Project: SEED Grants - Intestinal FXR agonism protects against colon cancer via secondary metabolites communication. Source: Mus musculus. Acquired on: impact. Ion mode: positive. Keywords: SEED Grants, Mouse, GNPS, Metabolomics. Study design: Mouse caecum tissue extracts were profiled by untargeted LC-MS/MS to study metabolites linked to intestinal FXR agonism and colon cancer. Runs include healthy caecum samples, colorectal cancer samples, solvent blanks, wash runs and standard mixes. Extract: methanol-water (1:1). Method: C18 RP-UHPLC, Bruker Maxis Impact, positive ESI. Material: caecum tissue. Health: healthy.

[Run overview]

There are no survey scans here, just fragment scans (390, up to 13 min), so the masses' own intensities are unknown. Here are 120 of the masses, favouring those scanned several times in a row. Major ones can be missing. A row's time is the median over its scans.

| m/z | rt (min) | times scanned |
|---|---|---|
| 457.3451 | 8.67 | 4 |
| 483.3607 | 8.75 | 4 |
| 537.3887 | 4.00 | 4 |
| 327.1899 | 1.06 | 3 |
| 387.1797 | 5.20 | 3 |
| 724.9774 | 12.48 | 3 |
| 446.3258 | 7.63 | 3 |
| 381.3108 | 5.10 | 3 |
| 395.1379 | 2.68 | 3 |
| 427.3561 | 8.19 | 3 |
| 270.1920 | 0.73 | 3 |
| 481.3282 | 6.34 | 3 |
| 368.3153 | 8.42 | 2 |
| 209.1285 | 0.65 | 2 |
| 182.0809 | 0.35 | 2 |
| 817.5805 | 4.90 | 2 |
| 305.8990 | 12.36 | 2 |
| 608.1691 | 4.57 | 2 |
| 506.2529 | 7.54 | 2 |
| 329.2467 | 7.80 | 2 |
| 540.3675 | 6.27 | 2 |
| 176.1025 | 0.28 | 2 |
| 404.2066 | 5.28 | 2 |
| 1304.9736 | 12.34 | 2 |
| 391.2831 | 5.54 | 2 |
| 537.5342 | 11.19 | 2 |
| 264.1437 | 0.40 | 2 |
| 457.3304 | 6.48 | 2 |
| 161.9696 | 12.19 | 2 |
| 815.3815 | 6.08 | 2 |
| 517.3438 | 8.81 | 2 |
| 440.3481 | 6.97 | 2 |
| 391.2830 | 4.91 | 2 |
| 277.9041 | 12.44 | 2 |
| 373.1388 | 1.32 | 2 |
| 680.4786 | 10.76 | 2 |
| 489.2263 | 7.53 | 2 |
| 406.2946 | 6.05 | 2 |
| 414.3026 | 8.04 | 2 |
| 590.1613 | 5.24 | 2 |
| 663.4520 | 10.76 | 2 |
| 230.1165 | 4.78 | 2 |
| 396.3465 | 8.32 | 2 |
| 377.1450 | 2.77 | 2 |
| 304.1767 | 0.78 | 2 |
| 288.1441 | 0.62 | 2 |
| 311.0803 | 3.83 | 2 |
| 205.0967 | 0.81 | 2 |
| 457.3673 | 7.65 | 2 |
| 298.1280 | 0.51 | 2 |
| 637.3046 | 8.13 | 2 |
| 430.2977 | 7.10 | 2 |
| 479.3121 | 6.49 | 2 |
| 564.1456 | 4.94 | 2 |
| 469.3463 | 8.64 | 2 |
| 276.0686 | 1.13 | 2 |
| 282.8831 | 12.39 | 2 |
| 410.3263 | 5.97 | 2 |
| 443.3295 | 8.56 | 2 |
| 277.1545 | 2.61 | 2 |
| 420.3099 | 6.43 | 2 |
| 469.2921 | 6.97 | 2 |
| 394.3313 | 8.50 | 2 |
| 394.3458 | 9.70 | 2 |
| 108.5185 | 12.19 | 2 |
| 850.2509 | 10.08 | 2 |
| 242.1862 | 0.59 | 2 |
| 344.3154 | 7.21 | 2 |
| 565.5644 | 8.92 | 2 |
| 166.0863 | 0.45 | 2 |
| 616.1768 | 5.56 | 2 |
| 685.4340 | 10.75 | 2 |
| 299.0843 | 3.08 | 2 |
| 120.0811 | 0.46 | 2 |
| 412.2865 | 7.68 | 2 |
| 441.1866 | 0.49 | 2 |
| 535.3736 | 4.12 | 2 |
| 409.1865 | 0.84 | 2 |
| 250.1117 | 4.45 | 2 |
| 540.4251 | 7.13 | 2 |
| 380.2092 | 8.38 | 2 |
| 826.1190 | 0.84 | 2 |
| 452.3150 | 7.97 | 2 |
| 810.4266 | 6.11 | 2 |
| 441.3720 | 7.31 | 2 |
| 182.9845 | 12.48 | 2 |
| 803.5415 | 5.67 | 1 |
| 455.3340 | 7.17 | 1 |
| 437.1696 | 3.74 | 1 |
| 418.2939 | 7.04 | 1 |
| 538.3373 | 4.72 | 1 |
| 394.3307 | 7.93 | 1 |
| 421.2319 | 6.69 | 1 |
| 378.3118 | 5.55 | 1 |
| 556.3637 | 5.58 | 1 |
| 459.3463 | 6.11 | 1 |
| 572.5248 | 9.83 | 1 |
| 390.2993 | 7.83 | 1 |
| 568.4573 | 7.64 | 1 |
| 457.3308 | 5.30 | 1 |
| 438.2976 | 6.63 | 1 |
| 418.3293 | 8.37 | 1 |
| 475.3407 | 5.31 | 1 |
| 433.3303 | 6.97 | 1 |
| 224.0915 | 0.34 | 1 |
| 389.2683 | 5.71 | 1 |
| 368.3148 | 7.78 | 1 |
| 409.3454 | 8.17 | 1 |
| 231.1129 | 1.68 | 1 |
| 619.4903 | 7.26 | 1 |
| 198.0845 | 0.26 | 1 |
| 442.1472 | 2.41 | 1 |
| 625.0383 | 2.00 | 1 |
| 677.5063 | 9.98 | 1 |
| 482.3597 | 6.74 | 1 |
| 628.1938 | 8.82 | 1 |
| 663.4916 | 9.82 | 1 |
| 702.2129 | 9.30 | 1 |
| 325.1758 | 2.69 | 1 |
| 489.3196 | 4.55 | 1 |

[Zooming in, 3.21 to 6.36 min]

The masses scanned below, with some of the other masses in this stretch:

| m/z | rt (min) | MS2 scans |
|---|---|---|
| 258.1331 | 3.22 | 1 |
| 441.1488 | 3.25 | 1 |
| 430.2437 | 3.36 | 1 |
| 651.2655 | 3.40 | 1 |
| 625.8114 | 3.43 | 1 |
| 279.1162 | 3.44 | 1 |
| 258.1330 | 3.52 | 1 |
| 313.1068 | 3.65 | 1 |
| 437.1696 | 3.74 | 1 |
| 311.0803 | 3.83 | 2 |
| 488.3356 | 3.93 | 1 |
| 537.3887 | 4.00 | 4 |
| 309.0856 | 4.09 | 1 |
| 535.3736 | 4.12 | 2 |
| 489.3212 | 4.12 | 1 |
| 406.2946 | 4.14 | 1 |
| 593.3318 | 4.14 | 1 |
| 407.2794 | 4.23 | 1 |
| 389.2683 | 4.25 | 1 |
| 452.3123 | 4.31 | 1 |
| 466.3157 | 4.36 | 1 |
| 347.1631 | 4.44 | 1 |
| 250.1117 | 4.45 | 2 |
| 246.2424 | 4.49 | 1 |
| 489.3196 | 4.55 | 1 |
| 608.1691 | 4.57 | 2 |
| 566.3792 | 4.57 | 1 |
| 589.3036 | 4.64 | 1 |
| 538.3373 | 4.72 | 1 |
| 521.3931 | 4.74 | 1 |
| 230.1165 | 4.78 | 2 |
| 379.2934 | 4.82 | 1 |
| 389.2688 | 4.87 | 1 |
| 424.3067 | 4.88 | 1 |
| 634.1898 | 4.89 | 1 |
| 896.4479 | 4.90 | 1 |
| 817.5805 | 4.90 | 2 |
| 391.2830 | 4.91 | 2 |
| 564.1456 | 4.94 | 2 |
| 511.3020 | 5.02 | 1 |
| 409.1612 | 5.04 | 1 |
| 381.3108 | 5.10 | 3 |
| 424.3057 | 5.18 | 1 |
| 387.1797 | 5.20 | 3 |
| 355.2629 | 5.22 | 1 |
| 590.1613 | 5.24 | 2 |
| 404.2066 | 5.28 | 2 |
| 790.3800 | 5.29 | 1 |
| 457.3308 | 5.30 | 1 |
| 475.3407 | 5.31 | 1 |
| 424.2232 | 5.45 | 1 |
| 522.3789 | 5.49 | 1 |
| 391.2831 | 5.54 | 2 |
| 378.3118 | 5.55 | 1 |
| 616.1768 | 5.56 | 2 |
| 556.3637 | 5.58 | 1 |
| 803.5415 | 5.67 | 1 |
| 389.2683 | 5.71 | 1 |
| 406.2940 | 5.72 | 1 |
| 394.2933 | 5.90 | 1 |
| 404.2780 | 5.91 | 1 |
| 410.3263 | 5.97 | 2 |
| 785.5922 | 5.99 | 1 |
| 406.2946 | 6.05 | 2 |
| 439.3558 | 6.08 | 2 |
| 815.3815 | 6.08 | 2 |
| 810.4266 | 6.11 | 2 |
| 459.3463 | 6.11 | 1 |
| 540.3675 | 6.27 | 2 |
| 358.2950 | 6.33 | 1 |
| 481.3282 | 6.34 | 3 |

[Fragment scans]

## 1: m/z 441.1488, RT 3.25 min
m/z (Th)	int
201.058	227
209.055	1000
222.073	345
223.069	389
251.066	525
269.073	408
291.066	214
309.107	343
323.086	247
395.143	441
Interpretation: Losses from the precursor: CH2O2 to 395.143, C5H8O4 to 309.107. Formula: undetermined. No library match.

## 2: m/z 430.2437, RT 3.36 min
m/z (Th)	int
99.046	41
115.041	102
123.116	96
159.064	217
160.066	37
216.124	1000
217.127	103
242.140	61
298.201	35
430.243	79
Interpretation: [M+H]+ of C21H35NO8, probably COC(=O)CCC(=O)OCCN1C(C)(C)CC(OC(=O)CCC(=O)OC)CC1(C)C.
Candidates for C21H35NO8 [M+H]+, with the chance of each: COC(=O)CCC(=O)OCCN1C(C)(C)CC(OC(=O)CCC(=O)OC)CC1(C)C: 0.75; other: 0.25
Annotated peaks: 115.041 C8H5N+•; 123.116 C9H15+; 216.124 C10H18NO4+; 430.243 precursor

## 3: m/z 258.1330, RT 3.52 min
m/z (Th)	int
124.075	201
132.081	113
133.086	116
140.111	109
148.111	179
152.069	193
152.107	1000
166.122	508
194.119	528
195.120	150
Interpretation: Ion C12H20NO5+, likely [M+H]+ of C12H19NO5; structure open.
Annotated peaks: 124.075 C7H10NO+ loss of C5H10O4; 132.081 C9H10N+; 133.086 C6H13O3+ loss of C6H7NO2; 148.111 C10H14N+ loss of C2H6O5; 152.107 C9H14NO+ loss of C3H6O4; 166.122 C10H16NO+ loss of C2H4O4

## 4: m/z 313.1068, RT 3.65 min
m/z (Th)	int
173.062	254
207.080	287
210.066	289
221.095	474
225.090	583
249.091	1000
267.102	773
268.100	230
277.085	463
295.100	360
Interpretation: Ion C18H17O5+, likely [M+H]+ of C18H16O5; structure open.
Annotated peaks: 207.080 C15H11O+ loss of C3H6O4; 210.066 C14H10O2+•; 221.095 C16H13O+ loss of C2H4O4; 225.090 C15H13O2+ loss of C3H4O3; 249.091 C17H13O2+ loss of CH2O2 + H2O; 267.102 C17H15O3+ loss of CH2O2; 277.085 C18H13O3+ loss of 2 H2O

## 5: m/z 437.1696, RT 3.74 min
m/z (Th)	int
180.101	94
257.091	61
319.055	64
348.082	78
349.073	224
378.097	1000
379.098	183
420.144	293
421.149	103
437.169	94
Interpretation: Losses from the precursor: NH3 to 420.144, C3H9N to 378.097. Formula: undetermined. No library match.

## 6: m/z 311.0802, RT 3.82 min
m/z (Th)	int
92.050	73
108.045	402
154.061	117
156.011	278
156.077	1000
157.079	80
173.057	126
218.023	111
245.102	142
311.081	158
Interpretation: [M+H]+ of C12H14N4O4S, probably Sulfadimethoxine, COc1cc(NS(=O)(=O)c2ccc(N)cc2)nc(OC)n1. Likely class: Benzene and substituted derivatives.
Candidates for C12H14N4O4S [M+H]+, with the chance of each: Sulfadimethoxine, COc1cc(NS(=O)(=O)c2ccc(N)cc2)nc(OC)n1: 0.78; sulphamoprine, COc1cc(OC)nc(NS(=O)(=O)c2ccc(N)cc2)n1: 0.09; Sulfadoxine, COc1ncnc(NS(=O)(=O)c2ccc(N)cc2)c1OC: 0.05; other: 0.08
Annotated peaks: 92.050 C6H6N+ (*c1ccc(N)cc1); 108.045 C6H6NO+; 154.061 C6H8N3O2+ (*Nc1cc(OC)nc(OC)n1); 156.011 C6H6NO2S+ (*S(=O)(=O)c1ccc(N)cc1); 156.077 C6H10N3O2+ (*Nc1cc(OC)nc(OC)n1); 173.057 C9H7N3O+•; 218.023 C6H8N3O4S+ (*S(=O)(=O)Nc1cc(OC)nc(OC)n1); 245.102 C12H13N4O2+ loss of H2O2S; 311.081 precursor

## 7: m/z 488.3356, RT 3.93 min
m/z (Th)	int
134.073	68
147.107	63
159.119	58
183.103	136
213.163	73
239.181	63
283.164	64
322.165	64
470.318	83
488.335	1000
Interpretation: Best ion formula, uncertain: C29H46NO5+.

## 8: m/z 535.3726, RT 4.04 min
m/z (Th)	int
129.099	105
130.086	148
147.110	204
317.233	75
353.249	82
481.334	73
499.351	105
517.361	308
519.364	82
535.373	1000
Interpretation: The ion is C30H51N2O6+.

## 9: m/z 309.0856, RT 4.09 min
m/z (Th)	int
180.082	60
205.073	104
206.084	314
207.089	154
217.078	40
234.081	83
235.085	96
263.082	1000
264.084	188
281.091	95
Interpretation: [M+H]+ of C17H12N2O4, probably Flazin, O=C(O)c1cc2c([nH]c3ccccc32)c(-c2ccc(CO)o2)n1.
Candidates for C17H12N2O4 [M+H]+, with the chance of each: Flazin, O=C(O)c1cc2c([nH]c3ccccc32)c(-c2ccc(CO)o2)n1: 0.79; other: 0.21
Annotated peaks: 206.084 C14H10N2+•; 235.085 C15H11N2O+ loss of C2H2O3; 263.082 C16H11N2O2+ loss of CH2O2; 281.091 C16H13N2O3+ loss of CO

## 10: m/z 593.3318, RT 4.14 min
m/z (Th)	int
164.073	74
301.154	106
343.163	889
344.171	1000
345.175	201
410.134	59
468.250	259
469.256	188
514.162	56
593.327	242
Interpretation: Ion C33H45N4O6+, likely [M+H]+ of C33H44N4O6; structure open. Likely class: Tetrapyrroles and derivatives.
Candidates for C33H44N4O6 [M+H]+, with the chance of each: Urobilinogen, CCC1=C(C)C(Cc2[nH]c(Cc3[nH]c(CC4NC(=O)C(C)=C4CC)c(C)c3CCC(=O)O)c(CCC(=O)O)c2C)NC1=O: 0.47; CCC1=C(C)C(=Cc2[nH]c(Cc3[nH]c(CC4NC(=O)C(C)C4CC)c(C)c3CCC(=O)O)c(CCC(=O)O)c2C)NC1=O: 0.06; CCC1=C(C)C(CC2=C(C)C(CCC(=O)O)C(=Cc3[nH]c(CC4=C(CC)C(C)C(=O)N4)c(C)c3CCC(=O)O)N2)NC1=O: 0.04; other: 0.43
Annotated peaks: 301.154 C17H21N2O3+; 344.171 C19H24N2O4+•; 410.134 C21H20N3O6+ loss of C12H25N; 469.256 C28H37O6+ loss of C5H8N4; 593.327 precursor

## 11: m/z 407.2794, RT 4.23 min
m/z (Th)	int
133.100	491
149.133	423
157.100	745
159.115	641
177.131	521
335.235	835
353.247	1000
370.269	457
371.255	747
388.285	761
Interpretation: The ion is C24H39O5+.

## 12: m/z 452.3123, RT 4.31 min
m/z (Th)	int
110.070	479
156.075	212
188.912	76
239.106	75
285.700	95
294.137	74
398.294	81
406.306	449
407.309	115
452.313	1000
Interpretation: The ion is C24H42N3O5+. A better scan would help confirm this.

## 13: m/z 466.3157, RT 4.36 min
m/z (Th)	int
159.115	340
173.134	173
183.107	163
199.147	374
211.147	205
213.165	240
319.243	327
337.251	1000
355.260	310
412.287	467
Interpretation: Ion C26H44NO6+, likely [M+NH4]+ of C26H40O6; structure open.

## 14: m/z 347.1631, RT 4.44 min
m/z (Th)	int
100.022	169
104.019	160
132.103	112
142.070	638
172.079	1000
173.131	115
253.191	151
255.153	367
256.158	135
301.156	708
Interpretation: Ion C15H27N2O5S+, likely [M+H]+ of C15H26N2O5S; structure open. A better scan would help confirm this.
Annotated peaks: 100.022 C4H6NS+; 132.103 C6H14NO2+; 172.079 C8H14NOS+ loss of C7H13NO4; 253.191 C14H25N2O2+ loss of CH2O3S; 255.153 C13H23N2OS+ loss of C2H4O4

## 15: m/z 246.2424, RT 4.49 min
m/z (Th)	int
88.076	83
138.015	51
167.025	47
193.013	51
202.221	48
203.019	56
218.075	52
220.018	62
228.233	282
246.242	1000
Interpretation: The ion is C14H32NO2+.

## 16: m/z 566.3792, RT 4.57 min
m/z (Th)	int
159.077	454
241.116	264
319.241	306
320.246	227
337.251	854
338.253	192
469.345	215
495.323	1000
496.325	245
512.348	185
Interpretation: Formula C30H51N3O7, ion [M+H]+. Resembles Citrulline-CA (CC(CCC(=O)NC(CCCNC(N)=O)C(=O)O)C1CCC2C3C(O)CC4CC(O)CCC4(C)C3CC(O)C12C) but not peak for peak; possibly an isomer.
Annotated peaks: 159.077 C6H11N2O3+; 320.246 C19H32N2O2+•; 495.323 C30H43N2O4+; 512.348 C30H46N3O4+ loss of 3 H2O

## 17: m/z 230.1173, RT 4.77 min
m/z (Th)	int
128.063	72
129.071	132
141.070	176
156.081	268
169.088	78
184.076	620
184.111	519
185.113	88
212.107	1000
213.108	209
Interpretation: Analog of 2-hydroxy-1-phenyl-5,6,7,8-tetrahydropyrrolizin-3-one (O=C1C(=O)N2CCCC2C1c1ccccc1); mass difference +14.0157, +CH2. So [M+H]+ of C14H15NO2. Likely change: one more CH2 (methylated form or homolog). Treat the relationship as a lead only.
Annotated peaks: 129.071 C10H9+ loss of C4H7NO2; 141.070 C11H9+ loss of C3H7NO2; 156.081 C11H10N+ loss of C3H6O2; 184.076 C12H10NO+ loss of C2H6O; 184.111 C13H14N+ loss of CH2O2; 212.107 C14H14NO+ loss of H2O

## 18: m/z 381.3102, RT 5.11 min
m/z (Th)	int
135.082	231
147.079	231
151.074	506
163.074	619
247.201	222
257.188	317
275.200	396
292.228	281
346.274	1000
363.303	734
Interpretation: Best ion formula, uncertain: C22H41N2O3+.
Annotated peaks: 147.079 C10H11O+; 151.074 C9H11O2+; 163.074 C10H11O2+; 247.201 C12H27N2O3+ loss of C10H14; 292.228 C18H30NO2+ loss of C4H11NO; 346.274 C22H36NO2+ loss of H2O + NH3; 363.303 C22H39N2O2+ loss of H2O

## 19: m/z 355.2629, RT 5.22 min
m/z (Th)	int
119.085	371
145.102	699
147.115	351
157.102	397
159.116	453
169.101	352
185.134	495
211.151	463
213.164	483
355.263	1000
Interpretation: The ion is C24H35O2+.
Annotated peaks: 119.085 C9H11+; 145.102 C11H13+; 157.102 C12H13+ loss of C12H22O2; 159.116 C12H15+ loss of C12H20O2; 169.101 C13H13+ loss of C11H22O2; 213.164 C16H21+ loss of C8H14O2; 355.263 precursor

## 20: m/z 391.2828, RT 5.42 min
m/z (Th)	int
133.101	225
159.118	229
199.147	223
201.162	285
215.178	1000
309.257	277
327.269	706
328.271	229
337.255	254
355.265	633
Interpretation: The ion is C24H39O4+. A better scan would help confirm this.

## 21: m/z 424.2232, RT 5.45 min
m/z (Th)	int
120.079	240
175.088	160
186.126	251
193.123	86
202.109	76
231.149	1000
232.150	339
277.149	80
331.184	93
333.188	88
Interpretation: Ion C24H30N3O4+, likely [M+H]+ of C24H29N3O4; structure open. Likely class: Carboxylic acids and derivatives. A better scan would help confirm this.
Annotated peaks: 193.123 C12H17O2+; 231.149 C14H19N2O+ loss of C10H11NO3

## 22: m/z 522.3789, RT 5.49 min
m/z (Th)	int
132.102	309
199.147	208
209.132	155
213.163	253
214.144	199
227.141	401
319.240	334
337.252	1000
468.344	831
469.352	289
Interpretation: The ion is C30H52NO6+. Likely class: Steroids and steroid derivatives.
Annotated peaks: 132.102 C6H14NO2+; 199.147 C15H19+; 209.132 C16H17+; 213.163 C16H21+; 214.144 C11H20NO3+; 469.352 C27H49O6+ loss of C3H3N

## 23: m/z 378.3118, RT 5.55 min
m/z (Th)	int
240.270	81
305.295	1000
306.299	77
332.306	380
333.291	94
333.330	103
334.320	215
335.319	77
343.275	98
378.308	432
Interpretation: Ion C22H40N3O2+, likely [M+H]+ of C22H39N3O2; structure open. A better scan would help confirm this.
Candidates for C22H39N3O2 [M+H]+, with the chance of each: CCCCCCCCCCCCCCCC1NC(C(=O)O)Cc2[nH]cnc21 (in silico): 0.16; other: 0.84
Annotated peaks: 305.295 C20H37N2+ loss of C2H3NO2; 332.306 C21H38N3+ loss of CH2O2; 333.291 C21H37N2O+ loss of CH3NO; 334.320 C21H40N3+ loss of CO2; 343.275 C22H35N2O+ loss of H2O + NH3; 378.308 precursor

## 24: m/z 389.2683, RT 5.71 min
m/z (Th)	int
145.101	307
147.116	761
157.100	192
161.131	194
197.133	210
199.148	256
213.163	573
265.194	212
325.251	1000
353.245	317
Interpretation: [M+H]+ of C24H36O4; best candidate, uncertain: 3,12-Diketocholanic acid, CC(CCC(=O)O)C1CCC2C3CCC4CC(=O)CCC4(C)C3CC(=O)C12C. Likely class: Steroids and steroid derivatives.
Candidates for C24H36O4 [M+H]+, with the chance of each: 3,12-Diketocholanic acid, CC(CCC(=O)O)C1CCC2C3CCC4CC(=O)CCC4(C)C3CC(=O)C12C: 0.67; 7,12-Dioxo-5beta-cholan-24-oic acid, CC(CCC(=O)O)C1CCC2C3C(=O)CC4CCCCC4(C)C3CC(=O)C12C: 0.03; other: 0.30
Annotated peaks: 145.101 C11H13+; 197.133 C15H17+ loss of C9H20O4; 199.148 C15H19+ loss of C9H18O4; 213.163 C16H21+ loss of C8H16O4; 325.251 C23H33O+ loss of CH2O2 + H2O; 353.245 C24H33O2+ loss of 2 H2O

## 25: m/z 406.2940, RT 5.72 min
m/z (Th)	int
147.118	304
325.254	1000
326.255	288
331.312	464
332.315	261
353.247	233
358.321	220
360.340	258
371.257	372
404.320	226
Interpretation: Appears at about the same time as scan 24, and the two masses fit one molecule, C24H36O4, as [M+H]+ there and [M+NH4]+ here. The ion is then C24H40NO4+.

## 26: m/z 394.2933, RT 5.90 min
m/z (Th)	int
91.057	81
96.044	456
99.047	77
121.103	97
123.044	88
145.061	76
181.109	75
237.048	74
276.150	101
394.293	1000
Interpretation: Best ion formula, uncertain: C23H40NO4+. A better scan would help confirm this.

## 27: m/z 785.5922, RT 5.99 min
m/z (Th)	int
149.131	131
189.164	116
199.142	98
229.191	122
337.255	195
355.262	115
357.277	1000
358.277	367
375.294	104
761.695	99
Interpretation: Best ion formula, uncertain: C48H81O8+.
Annotated peaks: 189.164 C14H21+; 355.262 C24H35O2+; 357.277 C24H37O2+

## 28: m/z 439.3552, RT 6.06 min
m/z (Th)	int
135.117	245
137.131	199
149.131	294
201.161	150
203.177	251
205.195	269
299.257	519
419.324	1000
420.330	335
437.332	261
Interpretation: Best ion formula, uncertain: C30H47O2+. Some main peaks are unassigned, so the spectrum may be mixed.

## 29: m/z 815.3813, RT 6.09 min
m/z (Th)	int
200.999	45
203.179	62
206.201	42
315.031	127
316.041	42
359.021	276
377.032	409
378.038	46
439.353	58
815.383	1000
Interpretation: Ion C41H60NaO15+, likely [M+Na]+ of C41H60O15; structure open. Likely class: Prenol lipids.
Candidates for C41H60O15 [M+Na]+, with the chance of each: Betavulgaroside II, CC1(C)CCC2(C(=O)O)CCC3(C)C(=CCC4C5(C)CCC(OC6OC(C(=O)O)C7OC(O)(C(=O)O)C(OCC(=O)O)OC7C6O)C(C)(C)C5CCC43C)C2C1: 0.34; CC1(C)CCC2(C(=O)O)CCC3(C)C(=CCC4C5(C)CCC(OC6OC(C(=O)O)C(O)C(OC(OCC(=O)O)C(=O)C(=O)O)C6O)C(C)(C)C5CCC43C)C2C1 (in silico): 0.03; other: 0.63
Annotated peaks: 203.179 C15H23+; 315.031 C10H12NaO10+; 359.021 C11H12NaO12+; 377.032 C11H14NaO13+; 439.353 C28H48NaO2+; 815.383 precursor

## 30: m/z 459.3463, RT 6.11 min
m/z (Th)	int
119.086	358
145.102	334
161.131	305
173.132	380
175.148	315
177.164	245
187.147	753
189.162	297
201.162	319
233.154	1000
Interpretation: Ion C29H47O4+, likely [M+H]+ of C29H46O4; structure open. Likely class: Prenol lipids.
Annotated peaks: 145.102 C11H13+; 173.132 C13H17+; 175.148 C13H19+; 177.164 C13H21+; 187.147 C14H19+; 189.162 C14H21+; 201.162 C15H21+; 233.154 C15H21O2+

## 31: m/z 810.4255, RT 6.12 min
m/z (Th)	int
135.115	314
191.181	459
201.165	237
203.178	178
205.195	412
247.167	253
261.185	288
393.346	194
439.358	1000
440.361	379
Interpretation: Appears at about the same time as scan 29, and the two masses fit one molecule, C41H60O15, as [M+Na]+ there and [M+NH4]+ here. So this ion is probably C41H64NO15+.

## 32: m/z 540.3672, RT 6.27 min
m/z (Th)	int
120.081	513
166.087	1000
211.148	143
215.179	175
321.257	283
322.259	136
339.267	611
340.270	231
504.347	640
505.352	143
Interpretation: Phe-DCA, C33H49NO5, [M+H]+, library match (level 2). SMILES CC(CCC(=O)NC(Cc1ccccc1)C(=O)O)C1CCC2C3CCC4CC(O)CCC4(C)C3CC(O)C12C Alternative with the same formula: Phenylalanine conjugated chenodeoxycholic acid (CC(CCC(=O)NC(Cc1ccccc1)C(=O)O)C1CCC2C3C(O)CC4CC(O)CCC4(C)C3CCC12C).
Annotated peaks: 120.081 C8H10N+; 166.087 C9H12NO2+; 211.148 C16H19+; 215.179 C16H23+; 321.257 C24H33+; 339.267 C24H35O+; 504.347 C33H46NO3+ loss of 2 H2O

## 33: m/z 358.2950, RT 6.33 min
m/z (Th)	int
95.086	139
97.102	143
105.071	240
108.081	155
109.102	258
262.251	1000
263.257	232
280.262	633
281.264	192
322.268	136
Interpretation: The ion is C20H40NO4+. A better scan would help confirm this.

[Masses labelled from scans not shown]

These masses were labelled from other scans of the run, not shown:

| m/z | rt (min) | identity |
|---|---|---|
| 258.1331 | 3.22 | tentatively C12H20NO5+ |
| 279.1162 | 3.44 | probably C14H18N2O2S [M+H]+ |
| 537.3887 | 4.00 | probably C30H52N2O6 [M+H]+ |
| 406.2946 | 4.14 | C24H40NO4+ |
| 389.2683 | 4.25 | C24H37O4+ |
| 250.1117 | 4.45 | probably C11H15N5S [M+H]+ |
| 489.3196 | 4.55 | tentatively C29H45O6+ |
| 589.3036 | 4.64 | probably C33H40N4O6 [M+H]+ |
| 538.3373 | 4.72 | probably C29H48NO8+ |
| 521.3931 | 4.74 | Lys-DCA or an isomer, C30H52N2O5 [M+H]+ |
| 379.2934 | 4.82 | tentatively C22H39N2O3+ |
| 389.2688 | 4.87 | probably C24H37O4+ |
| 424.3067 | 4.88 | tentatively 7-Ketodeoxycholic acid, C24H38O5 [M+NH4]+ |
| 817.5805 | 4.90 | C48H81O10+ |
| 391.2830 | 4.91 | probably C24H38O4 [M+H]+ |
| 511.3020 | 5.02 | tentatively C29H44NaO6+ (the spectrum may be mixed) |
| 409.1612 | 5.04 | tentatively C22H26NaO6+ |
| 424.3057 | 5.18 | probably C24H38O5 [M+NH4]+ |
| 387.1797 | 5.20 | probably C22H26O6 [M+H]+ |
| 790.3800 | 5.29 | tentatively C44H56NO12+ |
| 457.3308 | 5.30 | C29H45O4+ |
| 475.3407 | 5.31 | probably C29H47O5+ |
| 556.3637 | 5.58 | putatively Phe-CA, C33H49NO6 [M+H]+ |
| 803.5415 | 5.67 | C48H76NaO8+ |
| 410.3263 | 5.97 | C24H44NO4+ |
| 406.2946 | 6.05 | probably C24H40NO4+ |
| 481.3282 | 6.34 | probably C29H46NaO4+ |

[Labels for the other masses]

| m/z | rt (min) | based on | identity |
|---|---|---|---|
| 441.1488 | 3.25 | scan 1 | unknown |
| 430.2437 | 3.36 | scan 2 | likely COC(=O)CCC(=O)OCCN1C(C)(C)CC(OC(=O)CCC(=O)OC)CC1(C)C, C21H35NO8 [M+H]+, usually a lab contaminant |
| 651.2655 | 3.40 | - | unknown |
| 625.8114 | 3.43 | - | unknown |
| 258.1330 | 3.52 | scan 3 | probably C12H19NO5 [M+H]+ |
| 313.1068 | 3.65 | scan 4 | probably C18H16O5 [M+H]+ |
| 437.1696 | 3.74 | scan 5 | unknown |
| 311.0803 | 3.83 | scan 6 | likely Sulfadimethoxine, C12H14N4O4S [M+H]+, often an added standard |
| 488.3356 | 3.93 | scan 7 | tentatively C29H46NO5+ |
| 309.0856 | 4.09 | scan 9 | likely Flazin, C17H12N2O4 [M+H]+ |
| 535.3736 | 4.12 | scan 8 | probably C30H51N2O6+ |
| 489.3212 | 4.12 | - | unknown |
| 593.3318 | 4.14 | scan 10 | probably C33H44N4O6 [M+H]+ |
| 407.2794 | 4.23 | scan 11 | probably C24H39O5+ |
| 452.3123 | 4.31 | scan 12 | probably C24H42N3O5+ |
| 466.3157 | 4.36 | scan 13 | probably C26H40O6 [M+NH4]+ |
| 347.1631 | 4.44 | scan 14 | probably C15H26N2O5S [M+H]+ |
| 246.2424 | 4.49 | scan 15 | probably C14H32NO2+ |
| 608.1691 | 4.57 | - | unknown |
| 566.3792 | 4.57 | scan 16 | tentatively Citrulline-CA or an isomer, C30H51N3O7 [M+H]+ |
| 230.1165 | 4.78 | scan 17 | probably C14H15NO2 [M+H]+ |
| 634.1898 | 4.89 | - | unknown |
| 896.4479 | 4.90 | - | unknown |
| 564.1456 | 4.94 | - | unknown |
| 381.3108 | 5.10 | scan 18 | tentatively C22H41N2O3+ |
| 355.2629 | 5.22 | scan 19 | C24H35O2+ |
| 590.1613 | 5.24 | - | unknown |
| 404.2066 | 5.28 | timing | probably [M+NH4]+ of the molecule that gives 387.1797 (C22H26O6) |
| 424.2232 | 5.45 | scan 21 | probably C24H29N3O4 [M+H]+ |
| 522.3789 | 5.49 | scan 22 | C30H52NO6+ |
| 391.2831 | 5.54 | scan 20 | probably C24H39O4+ |
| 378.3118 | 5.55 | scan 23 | probably C22H39N3O2 [M+H]+ |
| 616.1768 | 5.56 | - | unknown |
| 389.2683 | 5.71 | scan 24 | tentatively 3,12-Diketocholanic acid, C24H36O4 [M+H]+ |
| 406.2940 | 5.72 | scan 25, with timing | probably [M+NH4]+ of the molecule that gives 389.2683 (tentatively 3,12-Diketocholanic acid) |
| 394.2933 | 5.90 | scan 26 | tentatively C23H40NO4+ |
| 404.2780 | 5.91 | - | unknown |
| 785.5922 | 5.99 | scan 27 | tentatively C48H81O8+ |
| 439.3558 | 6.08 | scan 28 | tentatively C30H47O2+ (the spectrum may be mixed) |
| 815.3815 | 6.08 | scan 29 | probably C41H60O15 [M+Na]+ |
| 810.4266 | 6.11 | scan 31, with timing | probably [M+NH4]+ of the molecule that gives 815.3815 (C41H60O15) |
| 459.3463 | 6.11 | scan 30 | probably C29H46O4 [M+H]+ |
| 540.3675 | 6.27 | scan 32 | putatively Phe-DCA or an isomer, C33H49NO5 [M+H]+ |
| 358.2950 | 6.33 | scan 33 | probably C20H40NO4+ |

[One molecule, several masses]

- At 5.20 min, 2 masses probably come from one molecule, C22H26O6: 387.1797 [M+H]+ and 404.2066 [M+NH4]+.
- At 5.71 min, 2 masses probably come from one molecule, tentatively 3,12-Diketocholanic acid (C24H36O4): 389.2683 [M+H]+ and 406.2940 [M+NH4]+.
- At 6.08 min, 2 masses probably come from one molecule, C41H60O15: 815.3815 [M+Na]+ and 810.4266 [M+NH4]+.